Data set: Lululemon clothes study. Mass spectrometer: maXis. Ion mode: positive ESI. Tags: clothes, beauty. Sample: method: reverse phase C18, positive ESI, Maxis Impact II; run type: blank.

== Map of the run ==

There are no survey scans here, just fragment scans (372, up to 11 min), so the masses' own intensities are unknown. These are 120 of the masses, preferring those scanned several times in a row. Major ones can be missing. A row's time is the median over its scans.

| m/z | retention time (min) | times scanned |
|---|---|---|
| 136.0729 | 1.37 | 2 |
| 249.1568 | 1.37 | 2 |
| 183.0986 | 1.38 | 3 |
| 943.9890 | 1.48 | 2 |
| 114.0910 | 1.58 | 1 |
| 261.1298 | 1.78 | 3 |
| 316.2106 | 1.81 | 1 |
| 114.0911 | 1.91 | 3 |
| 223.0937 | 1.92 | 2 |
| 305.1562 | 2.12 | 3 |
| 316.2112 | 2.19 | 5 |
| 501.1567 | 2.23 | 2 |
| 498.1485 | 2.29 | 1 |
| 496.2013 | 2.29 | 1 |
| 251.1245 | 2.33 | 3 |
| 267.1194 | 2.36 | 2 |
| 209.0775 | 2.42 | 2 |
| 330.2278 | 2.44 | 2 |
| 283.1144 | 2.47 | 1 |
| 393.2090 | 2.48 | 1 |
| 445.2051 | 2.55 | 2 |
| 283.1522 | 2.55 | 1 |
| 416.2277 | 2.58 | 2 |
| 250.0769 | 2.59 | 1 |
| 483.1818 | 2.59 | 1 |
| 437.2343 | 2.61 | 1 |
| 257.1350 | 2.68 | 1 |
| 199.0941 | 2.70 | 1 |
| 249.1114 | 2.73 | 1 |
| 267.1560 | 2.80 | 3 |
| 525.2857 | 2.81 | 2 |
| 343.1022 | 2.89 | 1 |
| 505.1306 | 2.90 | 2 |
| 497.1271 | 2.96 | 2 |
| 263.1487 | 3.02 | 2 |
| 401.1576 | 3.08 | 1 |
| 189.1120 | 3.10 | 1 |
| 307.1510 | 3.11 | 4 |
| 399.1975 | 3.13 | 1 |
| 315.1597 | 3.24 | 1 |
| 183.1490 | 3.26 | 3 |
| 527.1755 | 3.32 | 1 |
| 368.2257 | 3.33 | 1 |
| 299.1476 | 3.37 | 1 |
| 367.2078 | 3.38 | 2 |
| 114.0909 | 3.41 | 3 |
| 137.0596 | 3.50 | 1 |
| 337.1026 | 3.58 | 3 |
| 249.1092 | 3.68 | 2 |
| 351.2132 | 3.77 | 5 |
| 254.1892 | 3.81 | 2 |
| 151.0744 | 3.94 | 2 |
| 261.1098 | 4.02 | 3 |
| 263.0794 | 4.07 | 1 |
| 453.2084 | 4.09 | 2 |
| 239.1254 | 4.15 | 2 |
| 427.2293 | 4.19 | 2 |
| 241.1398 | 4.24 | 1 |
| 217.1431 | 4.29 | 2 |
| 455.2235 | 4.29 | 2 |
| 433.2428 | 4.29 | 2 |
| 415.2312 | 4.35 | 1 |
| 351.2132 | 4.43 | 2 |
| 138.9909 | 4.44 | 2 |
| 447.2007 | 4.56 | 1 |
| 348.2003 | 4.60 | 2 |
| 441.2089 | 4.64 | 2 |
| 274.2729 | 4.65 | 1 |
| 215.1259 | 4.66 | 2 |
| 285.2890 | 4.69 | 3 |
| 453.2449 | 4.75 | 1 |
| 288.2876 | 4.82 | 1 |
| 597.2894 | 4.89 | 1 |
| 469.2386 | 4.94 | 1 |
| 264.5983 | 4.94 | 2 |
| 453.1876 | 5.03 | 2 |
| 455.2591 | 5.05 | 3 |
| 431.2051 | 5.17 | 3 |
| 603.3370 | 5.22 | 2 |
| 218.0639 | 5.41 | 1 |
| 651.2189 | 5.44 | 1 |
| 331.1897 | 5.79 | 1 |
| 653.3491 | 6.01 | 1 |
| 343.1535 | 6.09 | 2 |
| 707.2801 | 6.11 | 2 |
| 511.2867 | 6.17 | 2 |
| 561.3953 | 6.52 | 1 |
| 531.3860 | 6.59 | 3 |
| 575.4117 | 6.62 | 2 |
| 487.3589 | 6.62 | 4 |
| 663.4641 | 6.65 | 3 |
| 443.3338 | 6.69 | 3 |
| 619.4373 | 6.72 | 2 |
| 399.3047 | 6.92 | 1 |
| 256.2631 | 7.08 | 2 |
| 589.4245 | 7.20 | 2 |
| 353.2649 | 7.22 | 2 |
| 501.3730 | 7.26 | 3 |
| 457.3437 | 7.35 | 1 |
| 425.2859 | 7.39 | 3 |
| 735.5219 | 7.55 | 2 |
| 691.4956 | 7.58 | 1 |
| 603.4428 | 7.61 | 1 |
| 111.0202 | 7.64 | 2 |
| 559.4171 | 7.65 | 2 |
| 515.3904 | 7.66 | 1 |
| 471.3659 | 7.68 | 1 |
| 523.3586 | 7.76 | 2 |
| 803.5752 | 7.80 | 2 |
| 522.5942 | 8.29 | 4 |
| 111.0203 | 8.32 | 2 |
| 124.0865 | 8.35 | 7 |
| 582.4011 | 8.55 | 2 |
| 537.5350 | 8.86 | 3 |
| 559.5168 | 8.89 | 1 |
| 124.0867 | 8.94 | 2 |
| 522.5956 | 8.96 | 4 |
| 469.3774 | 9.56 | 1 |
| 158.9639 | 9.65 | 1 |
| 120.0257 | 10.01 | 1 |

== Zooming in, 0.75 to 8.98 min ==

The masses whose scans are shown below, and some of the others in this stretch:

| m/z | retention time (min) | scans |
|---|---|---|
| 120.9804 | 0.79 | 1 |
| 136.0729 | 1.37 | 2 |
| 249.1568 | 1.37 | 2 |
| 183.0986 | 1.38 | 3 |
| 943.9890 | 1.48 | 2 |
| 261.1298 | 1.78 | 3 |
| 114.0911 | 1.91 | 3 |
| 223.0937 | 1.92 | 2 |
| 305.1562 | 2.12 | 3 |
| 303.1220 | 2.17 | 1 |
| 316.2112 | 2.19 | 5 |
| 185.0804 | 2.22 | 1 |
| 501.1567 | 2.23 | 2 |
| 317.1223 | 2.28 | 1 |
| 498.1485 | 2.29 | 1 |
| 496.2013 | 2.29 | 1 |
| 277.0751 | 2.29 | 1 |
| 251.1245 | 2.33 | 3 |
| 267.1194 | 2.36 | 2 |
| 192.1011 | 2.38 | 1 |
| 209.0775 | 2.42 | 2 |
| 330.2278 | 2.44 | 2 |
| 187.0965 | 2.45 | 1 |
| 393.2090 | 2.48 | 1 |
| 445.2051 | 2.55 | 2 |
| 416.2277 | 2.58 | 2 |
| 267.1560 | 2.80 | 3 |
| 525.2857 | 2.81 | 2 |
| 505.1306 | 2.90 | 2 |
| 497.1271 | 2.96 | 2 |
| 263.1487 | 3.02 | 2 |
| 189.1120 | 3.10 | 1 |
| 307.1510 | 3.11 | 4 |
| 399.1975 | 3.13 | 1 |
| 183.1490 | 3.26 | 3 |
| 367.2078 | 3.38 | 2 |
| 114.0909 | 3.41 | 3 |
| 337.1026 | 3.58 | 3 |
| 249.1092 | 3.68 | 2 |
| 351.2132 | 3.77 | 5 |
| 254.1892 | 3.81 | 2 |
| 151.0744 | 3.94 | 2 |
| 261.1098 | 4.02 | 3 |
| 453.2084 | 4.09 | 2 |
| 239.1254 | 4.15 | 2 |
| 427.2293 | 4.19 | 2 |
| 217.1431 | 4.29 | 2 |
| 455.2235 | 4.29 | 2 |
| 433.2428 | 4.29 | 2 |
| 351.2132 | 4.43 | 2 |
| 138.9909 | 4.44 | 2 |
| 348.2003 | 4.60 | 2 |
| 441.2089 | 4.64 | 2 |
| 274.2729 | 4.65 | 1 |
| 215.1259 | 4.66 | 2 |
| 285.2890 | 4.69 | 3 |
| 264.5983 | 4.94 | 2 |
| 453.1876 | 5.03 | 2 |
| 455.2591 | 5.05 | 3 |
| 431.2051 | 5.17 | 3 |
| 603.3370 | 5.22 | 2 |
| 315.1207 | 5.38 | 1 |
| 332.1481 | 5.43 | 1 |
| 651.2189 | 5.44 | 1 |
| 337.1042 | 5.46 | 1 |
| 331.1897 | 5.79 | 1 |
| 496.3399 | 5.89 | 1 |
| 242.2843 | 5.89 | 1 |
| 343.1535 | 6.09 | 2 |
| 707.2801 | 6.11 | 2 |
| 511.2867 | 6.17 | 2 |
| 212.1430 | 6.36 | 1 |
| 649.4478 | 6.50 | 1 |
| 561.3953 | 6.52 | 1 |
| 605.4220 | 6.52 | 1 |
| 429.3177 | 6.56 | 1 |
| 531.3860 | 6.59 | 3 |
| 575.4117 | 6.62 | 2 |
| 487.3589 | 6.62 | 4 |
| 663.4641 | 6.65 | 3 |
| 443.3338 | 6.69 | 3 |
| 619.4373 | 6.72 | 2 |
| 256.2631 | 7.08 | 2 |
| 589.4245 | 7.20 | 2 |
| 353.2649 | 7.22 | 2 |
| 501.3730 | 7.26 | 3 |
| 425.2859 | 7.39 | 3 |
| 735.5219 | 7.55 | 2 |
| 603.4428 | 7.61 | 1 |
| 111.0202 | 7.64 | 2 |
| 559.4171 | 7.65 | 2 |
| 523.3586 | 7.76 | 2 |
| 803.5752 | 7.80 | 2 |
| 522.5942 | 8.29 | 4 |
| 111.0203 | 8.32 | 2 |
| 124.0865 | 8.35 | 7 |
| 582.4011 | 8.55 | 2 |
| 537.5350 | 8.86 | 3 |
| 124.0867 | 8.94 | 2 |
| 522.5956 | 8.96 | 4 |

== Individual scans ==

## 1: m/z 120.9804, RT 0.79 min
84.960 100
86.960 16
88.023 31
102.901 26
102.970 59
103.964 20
Reads as inorganic or metal-containing ion. This scan alone may not settle the call. Estimated probability 0.68.

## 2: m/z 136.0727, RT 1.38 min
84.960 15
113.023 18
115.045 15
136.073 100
Best ion formula, uncertain: C6H11NNaO+. This scan alone may not settle the call.

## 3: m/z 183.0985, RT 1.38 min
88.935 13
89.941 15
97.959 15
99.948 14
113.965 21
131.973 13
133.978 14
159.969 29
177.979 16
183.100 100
Reads as inorganic or metal-containing ion. This scan alone may not settle the call. Estimated probability 0.78.

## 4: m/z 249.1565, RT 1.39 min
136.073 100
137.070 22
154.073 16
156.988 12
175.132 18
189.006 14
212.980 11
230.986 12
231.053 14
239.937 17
The ion is C12H22N2NaO2+. This scan alone may not settle the call. Estimated probability 0.98.
Annotated peaks: 136.073 = C6H11NNaO+

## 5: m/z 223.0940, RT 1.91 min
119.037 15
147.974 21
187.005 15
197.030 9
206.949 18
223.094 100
Best ion formula, uncertain: C10H16NaO4+. This scan alone may not settle the call.

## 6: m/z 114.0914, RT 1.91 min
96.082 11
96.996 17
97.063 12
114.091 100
The ion is C6H12NO+.

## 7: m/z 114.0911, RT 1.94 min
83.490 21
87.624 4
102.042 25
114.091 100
Best ion formula, uncertain: C6H12NO+. This scan alone may not settle the call.

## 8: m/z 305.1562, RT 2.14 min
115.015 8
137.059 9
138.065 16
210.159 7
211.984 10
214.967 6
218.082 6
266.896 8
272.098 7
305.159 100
The ion is C12H26NaO7+. This ion alone may not settle the call.

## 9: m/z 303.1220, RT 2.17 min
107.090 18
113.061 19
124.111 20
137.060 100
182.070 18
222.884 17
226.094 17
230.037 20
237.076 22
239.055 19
The ion is C17H19O5+. This scan alone may not settle the call. Some main peaks are unassigned, so the spectrum may be mixed.

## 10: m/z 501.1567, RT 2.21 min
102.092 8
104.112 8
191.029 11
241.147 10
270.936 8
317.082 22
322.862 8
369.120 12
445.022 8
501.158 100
Best ion formula, uncertain: C20H30NaO13+.

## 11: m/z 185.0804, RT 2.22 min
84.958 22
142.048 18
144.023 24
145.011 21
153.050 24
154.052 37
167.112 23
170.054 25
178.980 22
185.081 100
Best ion formula, uncertain: C9H13O4+. This scan alone may not settle the call. Some main peaks are unassigned, so the spectrum may be mixed.

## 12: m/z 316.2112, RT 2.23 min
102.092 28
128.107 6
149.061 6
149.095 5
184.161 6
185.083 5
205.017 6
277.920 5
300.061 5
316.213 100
The ion is C16H30NO5+. This scan alone may not settle the call.

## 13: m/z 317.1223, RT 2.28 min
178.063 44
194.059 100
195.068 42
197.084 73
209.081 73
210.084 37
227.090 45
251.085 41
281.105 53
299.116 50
Best ion formula, uncertain: C14H21O8+.

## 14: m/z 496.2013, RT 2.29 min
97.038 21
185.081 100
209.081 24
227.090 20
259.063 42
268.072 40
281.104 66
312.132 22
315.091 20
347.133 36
Best ion formula, uncertain: C20H34NO13+. Estimated probability 0.58.
Annotated peaks: 347.133 = C15H23O9+; 315.091 = C10H19O11+; 312.132 = C11H22NO9+; 227.090 = C11H15O5+; 209.081 = C11H13O4+; 185.081 = C9H13O4+

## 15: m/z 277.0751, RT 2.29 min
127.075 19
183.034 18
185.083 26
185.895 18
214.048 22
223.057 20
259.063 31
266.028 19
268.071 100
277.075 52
Mass differences fit H2O to 259.063.

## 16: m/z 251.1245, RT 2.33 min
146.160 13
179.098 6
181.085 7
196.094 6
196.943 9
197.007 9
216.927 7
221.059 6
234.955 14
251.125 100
Best ion formula, uncertain: C12H20NaO4+. This scan alone may not settle the call.

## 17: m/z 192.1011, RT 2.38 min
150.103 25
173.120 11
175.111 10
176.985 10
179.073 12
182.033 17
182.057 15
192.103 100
Best ion formula, uncertain: C11H14NO2+. This scan alone may not settle the call.

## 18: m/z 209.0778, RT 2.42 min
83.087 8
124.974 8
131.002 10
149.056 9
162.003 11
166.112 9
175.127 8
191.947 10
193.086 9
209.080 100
Best ion formula, uncertain: C9H14NaO4+. This scan alone may not settle the call.

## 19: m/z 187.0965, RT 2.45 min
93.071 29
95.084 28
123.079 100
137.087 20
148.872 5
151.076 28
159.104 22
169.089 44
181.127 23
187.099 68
Ion C9H15O4+, likely [M+H]+ of C9H14O4; structure open. Estimated probability 0.87.
Annotated peaks: 187.099 = C9H15O4+ (precursor); 151.076 = C9H11O2+ (2 H2O lost); 123.079 = C8H11O+ (CH2O2 + H2O lost); 95.084 = C7H11+ (C2H4O4 lost); 93.071 = C7H9+ (C2H6O4 lost)

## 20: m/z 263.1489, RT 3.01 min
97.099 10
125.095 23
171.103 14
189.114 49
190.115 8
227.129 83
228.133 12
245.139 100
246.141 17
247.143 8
Ion C12H23O6+, likely [M+H]+ of C12H22O6; structure open. Estimated probability 0.97. Class: Hydroxy acids and derivatives.
Annotated peaks: 245.139 = C12H21O5+ (H2O lost); 227.129 = C12H19O4+ (2 H2O lost); 189.114 = C9H17O4+ (C3H6O2 lost); 171.103 = C9H15O3+ (C3H8O3 lost); 125.095 = C8H13O+

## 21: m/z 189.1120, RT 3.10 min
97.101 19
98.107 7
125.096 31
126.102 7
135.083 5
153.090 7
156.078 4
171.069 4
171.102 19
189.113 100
Tentative: Azelaic acid (C9H16O4, [M+H]+), O=C(O)CCCCCCCC(=O)O, or a close isomer. Lipid shorthand: FA 9:1;O2. Compound class: Lipids and lipid-like molecules > Fatty Acyls.
Annotated peaks: 189.113 = C9H17O4+ (precursor); 171.102 = C9H15O3+ (H2O lost); 153.090 = C9H13O2+ (2 H2O lost); 125.096 = C8H13O+ (CH2O2 + H2O lost); 97.101 = C7H13+ (C2H4O4 lost)

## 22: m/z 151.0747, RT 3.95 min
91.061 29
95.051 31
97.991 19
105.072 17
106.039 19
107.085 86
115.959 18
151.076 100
Ion C9H11O2+, likely [M+H]+ of C9H10O2; structure open. Estimated probability 0.93.
Possible structures for C9H10O2 [M+H]+ (probability): 6-methyl-1,4-dihydro-2,3-benzodioxine, Cc1ccc2c(c1)COOC2 0.20; bicyclo[4.2.0]octa-3,7-diene-7-carboxylic acid, O=C(O)C1=CC2CC=CCC12 0.12; 3,5-dimethylbenzoic acid, Cc1cc(C)cc(C(=O)O)c1 0.09; something else 0.59
Annotated peaks: 151.076 = C9H11O2+ (precursor); 107.085 = C8H11+ (CO2 lost); 105.072 = C8H9+ (CH2O2 lost); 95.051 = C6H7O+ (C3H4O lost)

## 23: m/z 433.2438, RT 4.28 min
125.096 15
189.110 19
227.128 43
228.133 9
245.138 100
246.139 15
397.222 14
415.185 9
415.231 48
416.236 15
Best ion formula, uncertain: C21H37O9+.
Annotated peaks: 415.231 = C21H35O8+ (H2O lost); 397.222 = C21H33O7+ (2 H2O lost); 245.138 = C12H21O5+; 227.128 = C12H19O4+; 125.096 = C8H13O+

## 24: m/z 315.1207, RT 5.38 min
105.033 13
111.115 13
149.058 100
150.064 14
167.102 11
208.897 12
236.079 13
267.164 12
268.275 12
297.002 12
Best ion formula, uncertain: C18H19O5+. This scan alone may not settle the call. Some main peaks are unassigned, so the spectrum may be mixed.

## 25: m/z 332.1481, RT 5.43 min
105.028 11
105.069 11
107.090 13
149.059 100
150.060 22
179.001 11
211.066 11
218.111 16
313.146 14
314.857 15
Ion C18H22NO5+, likely [M+NH4]+ of C18H18O5; structure open. This scan alone may not settle the call. Estimated probability 0.71.
Possible structures for C18H18O5 [M+NH4]+ (probability): Diethylene glycol dibenzoate, O=C(OCCOCCOC(=O)c1ccccc1)c1ccccc1 0.32; something else 0.68
Annotated peaks: 149.059 = C9H9O2+; 105.069 = C8H9+

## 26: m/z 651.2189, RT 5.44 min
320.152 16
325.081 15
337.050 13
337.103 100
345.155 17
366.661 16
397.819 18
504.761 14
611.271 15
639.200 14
Elutes with scan 25, and together they fit one molecule, C18H18O5, as [M+NH4]+ there and [2M+Na]+ here. That would make the ion C36H36NaO10+.

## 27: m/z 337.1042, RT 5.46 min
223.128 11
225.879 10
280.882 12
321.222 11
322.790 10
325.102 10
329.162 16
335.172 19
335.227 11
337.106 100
Appears at about the same time as scan 25, and together they fit one molecule, C18H18O5, as [M+NH4]+ there and [M+Na]+ here. That would make the ion C18H18NaO5+.

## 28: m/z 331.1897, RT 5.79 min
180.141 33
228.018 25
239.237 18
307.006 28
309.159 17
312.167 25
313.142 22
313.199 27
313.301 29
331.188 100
Best ion formula, uncertain: C20H27O4+. This scan alone may not settle the call. Some main peaks are unassigned, so the spectrum may be mixed.

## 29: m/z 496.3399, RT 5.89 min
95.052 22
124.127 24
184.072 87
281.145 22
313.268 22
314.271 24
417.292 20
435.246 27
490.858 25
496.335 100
Lipid: LPC 16:0 (C24H50NO7P, [M+H]+).
Annotated peaks: 496.335 = C24H51NO7P+ (precursor); 314.271 = C18H36NO3+; 184.072 = C5H15NO4P+

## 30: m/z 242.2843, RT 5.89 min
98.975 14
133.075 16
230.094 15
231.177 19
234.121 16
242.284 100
Best ion formula, uncertain: C16H36N+.

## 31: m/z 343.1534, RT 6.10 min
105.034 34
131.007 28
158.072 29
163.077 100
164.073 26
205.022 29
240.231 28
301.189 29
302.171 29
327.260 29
The ion is C20H23O5+. This scan alone may not settle the call. Some main peaks are unassigned, so the spectrum may be mixed.

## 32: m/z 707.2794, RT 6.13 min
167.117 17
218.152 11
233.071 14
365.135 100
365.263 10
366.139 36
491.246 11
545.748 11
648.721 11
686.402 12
Best ion formula, uncertain: C40H44NaO10+. This ion alone may not settle the call. Estimated probability 0.75.

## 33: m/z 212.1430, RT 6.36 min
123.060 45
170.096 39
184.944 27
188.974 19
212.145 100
Best ion formula, uncertain: C15H18N+. Possibly formed in the source.

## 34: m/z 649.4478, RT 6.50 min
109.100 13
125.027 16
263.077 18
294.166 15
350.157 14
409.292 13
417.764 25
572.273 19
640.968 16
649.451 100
Best ion formula, uncertain: C32H66NaO11+. This ion alone may not settle the call. Some main peaks are unassigned, so the spectrum may be mixed.

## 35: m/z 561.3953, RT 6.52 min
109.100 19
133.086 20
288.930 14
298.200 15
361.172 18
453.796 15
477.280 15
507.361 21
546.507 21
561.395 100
Best ion formula, uncertain: C28H58NaO9+. This ion alone may not settle the call. Some main peaks are unassigned, so the spectrum may be mixed.

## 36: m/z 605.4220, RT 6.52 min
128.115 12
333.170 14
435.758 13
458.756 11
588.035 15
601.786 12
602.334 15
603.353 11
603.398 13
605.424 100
Best ion formula, uncertain: C30H62NaO10+. This ion alone may not settle the call. Some main peaks are unassigned, so the spectrum may be mixed.

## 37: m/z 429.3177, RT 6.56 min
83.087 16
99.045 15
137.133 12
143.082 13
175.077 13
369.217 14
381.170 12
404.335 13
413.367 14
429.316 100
Best ion formula, uncertain: C22H46NaO6+. This ion alone may not settle the call.

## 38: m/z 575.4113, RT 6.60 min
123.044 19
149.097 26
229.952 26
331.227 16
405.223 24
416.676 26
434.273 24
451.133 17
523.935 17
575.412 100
Best ion formula, uncertain: C29H60NaO9+. This ion alone may not settle the call. Some main peaks are unassigned, so the spectrum may be mixed.

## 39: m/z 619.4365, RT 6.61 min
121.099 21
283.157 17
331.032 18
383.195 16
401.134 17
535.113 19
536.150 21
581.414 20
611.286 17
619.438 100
Best ion formula, uncertain: C31H64NaO10+. This ion alone may not settle the call. Some main peaks are unassigned, so the spectrum may be mixed.

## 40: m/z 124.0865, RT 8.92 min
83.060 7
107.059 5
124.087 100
The ion is C6H10N3+. Estimated probability 1.00.
Annotated peaks: 124.087 = C6H10N3+ (precursor); 107.059 = C6H7N2+ (NH3 lost); 83.060 = C4H7N2+ (C2H3N lost)

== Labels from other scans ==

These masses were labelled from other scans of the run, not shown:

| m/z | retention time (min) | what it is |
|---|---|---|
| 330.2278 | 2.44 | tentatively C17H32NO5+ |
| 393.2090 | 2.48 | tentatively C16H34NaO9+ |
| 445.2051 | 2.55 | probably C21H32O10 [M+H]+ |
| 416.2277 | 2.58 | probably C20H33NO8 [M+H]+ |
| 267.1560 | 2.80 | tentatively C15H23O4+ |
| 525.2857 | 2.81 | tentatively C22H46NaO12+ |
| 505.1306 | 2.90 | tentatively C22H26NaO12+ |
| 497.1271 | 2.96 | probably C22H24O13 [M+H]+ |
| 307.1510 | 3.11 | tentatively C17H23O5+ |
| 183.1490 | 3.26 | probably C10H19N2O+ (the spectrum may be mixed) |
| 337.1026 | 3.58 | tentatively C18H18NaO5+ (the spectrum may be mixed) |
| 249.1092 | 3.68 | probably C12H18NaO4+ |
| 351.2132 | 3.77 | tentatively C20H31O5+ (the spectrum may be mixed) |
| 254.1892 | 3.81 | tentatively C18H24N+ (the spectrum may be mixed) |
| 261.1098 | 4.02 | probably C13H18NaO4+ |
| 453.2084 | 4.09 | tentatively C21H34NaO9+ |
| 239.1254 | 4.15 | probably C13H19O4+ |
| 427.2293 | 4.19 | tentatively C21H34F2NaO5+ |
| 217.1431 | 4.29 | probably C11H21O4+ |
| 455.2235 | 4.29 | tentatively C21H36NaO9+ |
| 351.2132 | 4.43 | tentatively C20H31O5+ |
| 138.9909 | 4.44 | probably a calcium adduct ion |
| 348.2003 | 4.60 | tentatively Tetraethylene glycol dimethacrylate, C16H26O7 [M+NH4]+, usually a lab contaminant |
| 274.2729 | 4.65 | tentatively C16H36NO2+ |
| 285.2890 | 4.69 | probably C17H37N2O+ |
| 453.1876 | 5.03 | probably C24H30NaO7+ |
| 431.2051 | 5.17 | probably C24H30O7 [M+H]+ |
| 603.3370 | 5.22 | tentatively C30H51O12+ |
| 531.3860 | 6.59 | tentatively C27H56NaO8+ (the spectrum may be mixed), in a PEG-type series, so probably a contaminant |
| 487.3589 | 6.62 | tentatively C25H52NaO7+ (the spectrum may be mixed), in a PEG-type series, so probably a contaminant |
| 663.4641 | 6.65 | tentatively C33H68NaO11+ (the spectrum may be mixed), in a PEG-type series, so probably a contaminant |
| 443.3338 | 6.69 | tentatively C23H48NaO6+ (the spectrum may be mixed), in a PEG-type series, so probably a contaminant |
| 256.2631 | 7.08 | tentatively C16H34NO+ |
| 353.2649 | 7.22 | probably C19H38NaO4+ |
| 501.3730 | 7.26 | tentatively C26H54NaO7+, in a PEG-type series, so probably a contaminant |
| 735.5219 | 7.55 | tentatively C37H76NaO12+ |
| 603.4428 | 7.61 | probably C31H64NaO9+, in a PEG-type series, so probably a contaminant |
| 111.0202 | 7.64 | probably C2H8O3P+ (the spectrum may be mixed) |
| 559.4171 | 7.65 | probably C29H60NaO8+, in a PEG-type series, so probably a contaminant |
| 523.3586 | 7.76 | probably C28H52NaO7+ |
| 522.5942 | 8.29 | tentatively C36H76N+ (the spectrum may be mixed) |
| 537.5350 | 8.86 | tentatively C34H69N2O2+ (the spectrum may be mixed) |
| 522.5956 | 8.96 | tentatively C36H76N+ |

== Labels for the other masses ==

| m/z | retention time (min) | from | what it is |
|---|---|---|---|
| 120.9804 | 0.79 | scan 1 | probably an inorganic or metal-containing ion |
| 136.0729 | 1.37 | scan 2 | tentatively C6H11NNaO+ |
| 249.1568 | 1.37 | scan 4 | probably C12H22N2NaO2+ |
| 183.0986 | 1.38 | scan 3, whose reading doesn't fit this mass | unlabelled |
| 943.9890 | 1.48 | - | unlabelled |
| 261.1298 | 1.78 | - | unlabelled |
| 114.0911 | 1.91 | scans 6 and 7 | probably C6H12NO+ |
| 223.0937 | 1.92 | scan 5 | tentatively C10H16NaO4+ |
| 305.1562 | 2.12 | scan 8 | probably C12H26NaO7+ |
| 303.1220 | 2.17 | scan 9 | probably C17H19O5+ (the spectrum may be mixed) |
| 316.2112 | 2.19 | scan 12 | probably C16H30NO5+ |
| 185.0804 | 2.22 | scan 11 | tentatively C9H13O4+ (the spectrum may be mixed) |
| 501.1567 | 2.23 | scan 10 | tentatively C20H30NaO13+ |
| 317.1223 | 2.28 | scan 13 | tentatively C14H21O8+ |
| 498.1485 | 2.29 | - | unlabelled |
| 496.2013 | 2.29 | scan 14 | tentatively C20H34NO13+ |
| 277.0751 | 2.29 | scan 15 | unlabelled |
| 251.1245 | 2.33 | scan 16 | tentatively C12H20NaO4+ |
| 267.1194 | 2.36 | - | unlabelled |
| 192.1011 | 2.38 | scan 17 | tentatively C11H14NO2+ |
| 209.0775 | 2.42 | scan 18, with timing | probably [M+Na]+ of the molecule that gives 187.0965 (C9H14O4) |
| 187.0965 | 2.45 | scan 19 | probably C9H14O4 [M+H]+ |
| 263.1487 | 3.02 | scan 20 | probably C12H22O6 [M+H]+ |
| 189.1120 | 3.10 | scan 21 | tentatively Azelaic acid or an isomer, C9H16O4 [M+H]+ |
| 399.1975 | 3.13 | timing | probably [2M+Na]+ of the molecule that gives 189.1120 (tentatively Azelaic acid or an isomer) |
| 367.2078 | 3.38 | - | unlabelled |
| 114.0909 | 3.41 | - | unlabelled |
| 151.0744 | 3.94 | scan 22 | probably C9H10O2 [M+H]+ |
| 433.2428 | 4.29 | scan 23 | tentatively C21H37O9+ |
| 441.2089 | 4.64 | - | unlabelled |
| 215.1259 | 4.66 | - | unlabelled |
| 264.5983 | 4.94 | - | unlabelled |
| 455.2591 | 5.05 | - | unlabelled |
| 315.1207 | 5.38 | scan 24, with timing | probably [M+H]+ of the molecule that gives 332.1481 (C18H18O5) |
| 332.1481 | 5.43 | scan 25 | probably C18H18O5 [M+NH4]+ |
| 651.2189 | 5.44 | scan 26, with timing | probably [2M+Na]+ of the molecule that gives 332.1481 (C18H18O5) |
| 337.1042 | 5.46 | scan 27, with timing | probably [M+Na]+ of the molecule that gives 332.1481 (C18H18O5) |
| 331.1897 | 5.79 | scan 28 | tentatively C20H27O4+ (the spectrum may be mixed) |
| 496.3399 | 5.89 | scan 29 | LPC 16:0, C24H50NO7P [M+H]+ |
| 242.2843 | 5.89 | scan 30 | tentatively C16H36N+ |
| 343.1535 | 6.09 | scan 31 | probably C20H23O5+ (the spectrum may be mixed) |
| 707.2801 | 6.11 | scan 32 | tentatively C40H44NaO10+ |
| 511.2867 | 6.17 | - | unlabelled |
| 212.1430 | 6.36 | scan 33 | tentatively C15H18N+ |
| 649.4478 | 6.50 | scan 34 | tentatively C32H66NaO11+ (the spectrum may be mixed) |
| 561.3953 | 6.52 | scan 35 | tentatively C28H58NaO9+ (the spectrum may be mixed) |
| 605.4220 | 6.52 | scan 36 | tentatively C30H62NaO10+ (the spectrum may be mixed) |
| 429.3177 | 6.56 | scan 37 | tentatively C22H46NaO6+ |
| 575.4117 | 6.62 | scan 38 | tentatively C29H60NaO9+ (the spectrum may be mixed), in a PEG-type series, so probably a contaminant |
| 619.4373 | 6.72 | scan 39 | tentatively C31H64NaO10+ (the spectrum may be mixed), in a PEG-type series, so probably a contaminant |
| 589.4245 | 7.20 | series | probably a PEG-type polymer or detergent, one of a series 44.026 Da apart in neutral mass |
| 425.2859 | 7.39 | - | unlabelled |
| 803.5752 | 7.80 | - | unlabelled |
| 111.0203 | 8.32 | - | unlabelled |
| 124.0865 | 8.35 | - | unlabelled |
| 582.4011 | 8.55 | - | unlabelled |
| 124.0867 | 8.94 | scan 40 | C6H10N3+ |

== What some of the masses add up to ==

- At 2.45 min, 2 masses probably come from one molecule, C9H14O4: 187.0965 [M+H]+ and 209.0775 [M+Na]+.
- At 3.10 min, 2 masses probably come from one molecule, tentatively Azelaic acid or an isomer (C9H16O4): 189.1120 [M+H]+ and 399.1975 [2M+Na]+.
- At 5.43 min, 4 masses probably come from one molecule, C18H18O5: 332.1481 [M+NH4]+, 315.1207 [M+H]+, 337.1042 [M+Na]+ and 651.2189 [2M+Na]+.